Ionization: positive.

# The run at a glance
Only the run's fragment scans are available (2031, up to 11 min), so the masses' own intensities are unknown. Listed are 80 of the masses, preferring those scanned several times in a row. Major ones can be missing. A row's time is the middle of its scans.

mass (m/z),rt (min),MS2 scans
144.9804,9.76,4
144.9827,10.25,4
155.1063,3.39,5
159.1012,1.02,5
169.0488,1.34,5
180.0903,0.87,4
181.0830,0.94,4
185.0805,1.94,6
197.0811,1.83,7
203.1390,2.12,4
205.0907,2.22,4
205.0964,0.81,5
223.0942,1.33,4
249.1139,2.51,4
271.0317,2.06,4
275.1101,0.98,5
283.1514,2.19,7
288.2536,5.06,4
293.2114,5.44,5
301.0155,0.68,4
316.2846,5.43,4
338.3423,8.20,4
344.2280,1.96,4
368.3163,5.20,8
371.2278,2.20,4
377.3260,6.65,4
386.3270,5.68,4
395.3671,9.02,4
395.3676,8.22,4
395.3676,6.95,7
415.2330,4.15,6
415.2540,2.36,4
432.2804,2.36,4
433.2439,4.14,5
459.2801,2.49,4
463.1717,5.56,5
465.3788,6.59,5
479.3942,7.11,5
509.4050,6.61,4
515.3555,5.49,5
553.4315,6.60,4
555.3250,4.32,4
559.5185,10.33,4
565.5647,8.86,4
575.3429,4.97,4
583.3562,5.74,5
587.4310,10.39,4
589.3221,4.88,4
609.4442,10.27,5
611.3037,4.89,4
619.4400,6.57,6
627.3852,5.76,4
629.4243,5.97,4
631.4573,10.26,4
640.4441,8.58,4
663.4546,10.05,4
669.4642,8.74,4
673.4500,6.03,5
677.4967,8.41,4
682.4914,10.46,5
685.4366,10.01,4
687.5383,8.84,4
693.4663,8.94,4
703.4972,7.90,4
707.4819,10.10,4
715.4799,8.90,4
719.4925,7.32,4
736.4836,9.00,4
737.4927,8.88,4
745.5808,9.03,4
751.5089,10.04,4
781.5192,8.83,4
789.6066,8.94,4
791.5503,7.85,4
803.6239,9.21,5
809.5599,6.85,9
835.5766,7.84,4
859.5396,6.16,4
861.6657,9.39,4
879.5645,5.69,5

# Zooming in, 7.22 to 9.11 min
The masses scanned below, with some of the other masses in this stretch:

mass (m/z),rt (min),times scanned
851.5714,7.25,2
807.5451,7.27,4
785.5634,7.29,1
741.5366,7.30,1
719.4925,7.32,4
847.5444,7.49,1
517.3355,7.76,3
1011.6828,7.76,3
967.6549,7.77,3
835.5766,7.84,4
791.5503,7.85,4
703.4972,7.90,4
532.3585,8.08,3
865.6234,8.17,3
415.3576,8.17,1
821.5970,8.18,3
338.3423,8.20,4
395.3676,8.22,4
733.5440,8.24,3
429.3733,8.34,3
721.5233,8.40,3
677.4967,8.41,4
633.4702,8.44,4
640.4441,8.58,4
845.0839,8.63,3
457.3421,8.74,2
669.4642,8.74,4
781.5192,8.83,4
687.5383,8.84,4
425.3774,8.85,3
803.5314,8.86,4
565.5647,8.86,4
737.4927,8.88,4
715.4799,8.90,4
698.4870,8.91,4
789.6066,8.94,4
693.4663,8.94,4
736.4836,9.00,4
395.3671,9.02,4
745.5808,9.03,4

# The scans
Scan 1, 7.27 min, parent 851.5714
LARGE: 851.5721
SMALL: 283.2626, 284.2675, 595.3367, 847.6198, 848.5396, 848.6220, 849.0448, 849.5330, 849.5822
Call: Best ion formula, uncertain: C42H84NaO15+. This ion alone may not settle the call.

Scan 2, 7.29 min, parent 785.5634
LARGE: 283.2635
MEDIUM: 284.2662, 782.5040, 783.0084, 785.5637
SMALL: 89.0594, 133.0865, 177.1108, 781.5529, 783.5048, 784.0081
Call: Best ion formula, uncertain: C40H81O14+. This ion alone may not settle the call.
Assigned peaks:
  89.0594: C4H9O2+
  133.0865: C6H13O3+
  177.1108: C8H17O4+
  283.2635: C18H35O2+
  785.5637: C40H81O14+ precursor

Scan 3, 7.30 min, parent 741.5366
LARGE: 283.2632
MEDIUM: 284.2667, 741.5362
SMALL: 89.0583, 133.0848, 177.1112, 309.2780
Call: Tentatively CCCCCCCCCCCCCCCC(=O)OCCOCCOCCOCCOCCOCCOCCOCCOCCOCCOCCO or a related isomer (C38H76O13, [M+H]+). This scan alone may not settle the call.
Assigned peaks:
  133.0848: C6H13O3+
  177.1112: C8H17O4+
  283.2632: C18H35O2+
  309.2780: C20H37O2+
  741.5362: C38H77O13+ precursor

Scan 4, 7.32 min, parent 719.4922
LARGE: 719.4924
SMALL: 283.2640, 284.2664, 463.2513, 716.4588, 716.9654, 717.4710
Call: Best ion formula, uncertain: C36H72NaO12+. This scan alone may not settle the call.

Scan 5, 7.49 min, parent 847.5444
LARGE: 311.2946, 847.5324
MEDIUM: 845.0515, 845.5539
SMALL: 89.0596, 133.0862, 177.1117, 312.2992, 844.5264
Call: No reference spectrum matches. No confident formula. Fragments with one fitting formula: 133.0862 C6H13O3+, 89.0596 C4H9O2+.

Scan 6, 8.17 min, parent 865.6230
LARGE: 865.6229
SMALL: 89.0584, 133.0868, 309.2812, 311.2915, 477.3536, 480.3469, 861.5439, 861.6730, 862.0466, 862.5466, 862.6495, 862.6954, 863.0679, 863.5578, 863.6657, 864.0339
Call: Best ion formula, uncertain: C44H90NaO14+. This ion alone may not settle the call.

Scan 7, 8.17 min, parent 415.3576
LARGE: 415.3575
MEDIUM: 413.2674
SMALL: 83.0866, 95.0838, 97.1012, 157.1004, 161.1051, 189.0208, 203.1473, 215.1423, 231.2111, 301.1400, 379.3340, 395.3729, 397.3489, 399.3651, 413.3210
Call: Best ion formula, uncertain: C28H47O2+. This scan alone may not settle the call.

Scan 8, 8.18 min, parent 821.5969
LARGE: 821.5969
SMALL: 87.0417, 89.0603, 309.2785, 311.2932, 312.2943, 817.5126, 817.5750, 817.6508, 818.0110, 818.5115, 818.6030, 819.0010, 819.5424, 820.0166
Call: Best ion formula, uncertain: C42H86NaO13+. This ion alone may not settle the call.

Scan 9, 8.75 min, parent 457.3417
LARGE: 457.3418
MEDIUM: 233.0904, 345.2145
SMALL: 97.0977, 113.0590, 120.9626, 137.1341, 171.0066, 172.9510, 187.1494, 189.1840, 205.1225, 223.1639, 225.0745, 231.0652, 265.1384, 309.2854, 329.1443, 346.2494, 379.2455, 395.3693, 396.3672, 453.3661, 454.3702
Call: [M+Na]+ of C24H51O4P, probably Tris(2-ethylhexyl)phosphate, CCCCC(CC)COP(=O)(OCC(CC)CCCC)OCC(CC)CCCC.
Candidates for C24H51O4P [M+Na]+, with the chance of each:
  71% Tris(2-ethylhexyl)phosphate, CCCCC(CC)COP(=O)(OCC(CC)CCCC)OCC(CC)CCCC
  29% something else
Assigned peaks:
  233.0904: C8H19NaO4P+
  345.2145: C16H35NaO4P+
  457.3418: C24H51NaO4P+ precursor

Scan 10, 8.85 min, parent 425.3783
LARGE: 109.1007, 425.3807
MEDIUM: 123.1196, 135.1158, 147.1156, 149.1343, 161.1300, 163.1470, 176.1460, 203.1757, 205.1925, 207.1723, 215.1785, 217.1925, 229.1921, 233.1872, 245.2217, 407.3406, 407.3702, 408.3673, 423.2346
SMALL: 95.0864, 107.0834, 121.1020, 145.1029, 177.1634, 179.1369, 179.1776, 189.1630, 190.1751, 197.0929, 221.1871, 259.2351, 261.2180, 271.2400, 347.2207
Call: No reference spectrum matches. No confident formula. Fragments with one fitting formula: 163.1470 C12H19+, 135.1158 C10H15+, 109.1007 C8H13+.

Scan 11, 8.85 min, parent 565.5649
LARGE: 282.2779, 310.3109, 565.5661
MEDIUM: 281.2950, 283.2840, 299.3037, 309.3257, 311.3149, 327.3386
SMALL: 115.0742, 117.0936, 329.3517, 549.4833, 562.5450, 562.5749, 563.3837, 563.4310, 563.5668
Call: Likely N-[2-(hexadecanoylamino)ethyl]octadecanamide, CCCCCCCCCCCCCCCCCC(=O)NCCNC(=O)CCCCCCCCCCCCCCC or a close isomer (C36H72N2O2, [M+H]+).
Assigned peaks:
  115.0742: C6H11O2+
  281.2950: C18H37N2+
  282.2779: C18H36NO+
  299.3037: C18H39N2O+
  309.3257: C20H41N2+
  310.3109: C20H40NO+
  329.3517: C20H45N2O+
  565.5661: C36H73N2O2+ precursor

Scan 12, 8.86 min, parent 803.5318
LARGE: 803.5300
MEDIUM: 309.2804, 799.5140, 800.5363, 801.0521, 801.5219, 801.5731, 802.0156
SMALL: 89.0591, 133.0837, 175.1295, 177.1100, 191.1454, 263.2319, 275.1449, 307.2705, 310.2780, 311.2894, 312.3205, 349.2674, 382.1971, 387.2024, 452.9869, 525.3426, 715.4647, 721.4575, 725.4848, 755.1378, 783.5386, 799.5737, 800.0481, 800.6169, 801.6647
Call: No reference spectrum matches. No confident formula. Neutral losses: C6H6 to 725.4848. Fragments with one fitting formula: 89.0591 C4H9O2+.

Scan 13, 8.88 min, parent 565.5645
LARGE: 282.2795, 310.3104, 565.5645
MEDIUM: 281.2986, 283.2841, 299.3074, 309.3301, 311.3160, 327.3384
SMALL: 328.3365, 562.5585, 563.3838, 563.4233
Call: Likely N-[2-(hexadecanoylamino)ethyl]octadecanamide, CCCCCCCCCCCCCCCCCC(=O)NCCNC(=O)CCCCCCCCCCCCCCC or a close isomer (C36H72N2O2, [M+H]+). This scan alone may not settle the call.
Assigned peaks:
  282.2795: C18H36NO+
  310.3104: C20H40NO+
  565.5645: C36H73N2O2+ precursor

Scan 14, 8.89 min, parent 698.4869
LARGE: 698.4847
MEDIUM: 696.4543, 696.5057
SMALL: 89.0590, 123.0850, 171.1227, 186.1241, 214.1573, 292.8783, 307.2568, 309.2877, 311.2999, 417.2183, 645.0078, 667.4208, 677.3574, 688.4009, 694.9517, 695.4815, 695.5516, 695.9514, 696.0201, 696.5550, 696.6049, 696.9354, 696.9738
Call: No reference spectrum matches. No confident formula. Fragments with one fitting formula: 171.1227 C7H15N4O+, 89.0590 C4H9O2+.

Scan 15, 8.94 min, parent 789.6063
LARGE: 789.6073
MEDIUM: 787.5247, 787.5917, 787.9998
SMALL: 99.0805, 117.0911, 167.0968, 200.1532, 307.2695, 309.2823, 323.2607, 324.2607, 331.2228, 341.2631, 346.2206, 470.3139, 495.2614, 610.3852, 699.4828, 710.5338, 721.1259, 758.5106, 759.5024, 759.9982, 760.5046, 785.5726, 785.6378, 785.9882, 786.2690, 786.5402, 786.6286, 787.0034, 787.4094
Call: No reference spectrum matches. No confident formula. Fragments with one fitting formula: 117.0911 C6H13O2+, 99.0805 C6H11O+.

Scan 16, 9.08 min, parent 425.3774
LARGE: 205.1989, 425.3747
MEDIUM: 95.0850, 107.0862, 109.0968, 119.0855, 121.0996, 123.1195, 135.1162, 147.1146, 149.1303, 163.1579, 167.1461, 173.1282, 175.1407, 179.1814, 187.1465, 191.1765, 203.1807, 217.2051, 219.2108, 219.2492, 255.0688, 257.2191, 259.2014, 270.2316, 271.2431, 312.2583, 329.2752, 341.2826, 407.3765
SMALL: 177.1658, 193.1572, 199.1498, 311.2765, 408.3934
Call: Composition C30H49O+; not identified further. Some main peaks are unassigned, so the spectrum may be mixed.

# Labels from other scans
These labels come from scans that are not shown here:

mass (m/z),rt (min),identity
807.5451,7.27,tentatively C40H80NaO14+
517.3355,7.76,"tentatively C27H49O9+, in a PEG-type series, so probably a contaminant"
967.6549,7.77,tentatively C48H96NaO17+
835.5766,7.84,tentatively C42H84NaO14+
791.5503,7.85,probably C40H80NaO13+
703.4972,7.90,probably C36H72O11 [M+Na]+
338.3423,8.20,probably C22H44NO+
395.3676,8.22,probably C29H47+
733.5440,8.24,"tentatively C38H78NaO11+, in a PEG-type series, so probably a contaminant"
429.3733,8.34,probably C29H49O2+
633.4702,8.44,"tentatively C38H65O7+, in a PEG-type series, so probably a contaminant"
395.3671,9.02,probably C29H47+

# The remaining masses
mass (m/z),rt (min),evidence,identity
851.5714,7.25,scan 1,tentatively C42H84NaO15+
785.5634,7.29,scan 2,tentatively C40H81O14+
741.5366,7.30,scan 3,"tentatively CCCCCCCCCCCCCCCC(=O)OCCOCCOCCOCCOCCOCCOCCOCCOCCOCCOCCO or an isomer, C38H76O13 [M+H]+, usually a lab contaminant"
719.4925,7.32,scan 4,tentatively C36H72NaO12+
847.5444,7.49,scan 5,no label
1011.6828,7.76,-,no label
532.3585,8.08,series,"probably a PEG-type polymer or detergent, in a series with steps of C2H4O"
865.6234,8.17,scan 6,"tentatively C44H90NaO14+, in a PEG-type series, so probably a contaminant"
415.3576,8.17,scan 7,tentatively C28H47O2+
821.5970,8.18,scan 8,"tentatively C42H86NaO13+, in a PEG-type series, so probably a contaminant"
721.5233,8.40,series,"probably a PEG-type polymer or detergent, in a series with steps of C2H4O"
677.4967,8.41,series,"probably a PEG-type polymer or detergent, in a series with steps of C2H4O"
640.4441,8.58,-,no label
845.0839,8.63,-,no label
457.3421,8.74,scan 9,"likely Tris(2-ethylhexyl)phosphate, C24H51O4P [M+Na]+, usually a lab contaminant"
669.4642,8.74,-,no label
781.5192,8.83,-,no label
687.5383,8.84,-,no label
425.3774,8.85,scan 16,probably C30H49O+ (the spectrum may be mixed)
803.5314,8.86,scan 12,no label
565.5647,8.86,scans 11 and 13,"likely N-[2-(hexadecanoylamino)ethyl]octadecanamide or an isomer, C36H72N2O2 [M+H]+, usually a lab contaminant"
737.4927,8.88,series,"probably a PEG-type polymer or detergent, in a series with steps of C2H4O"
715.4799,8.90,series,"probably a PEG-type polymer or detergent, in a series with steps of C2H4O"
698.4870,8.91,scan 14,no label
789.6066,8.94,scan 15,no label
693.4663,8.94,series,"probably a PEG-type polymer or detergent, in a series with steps of C2H4O"
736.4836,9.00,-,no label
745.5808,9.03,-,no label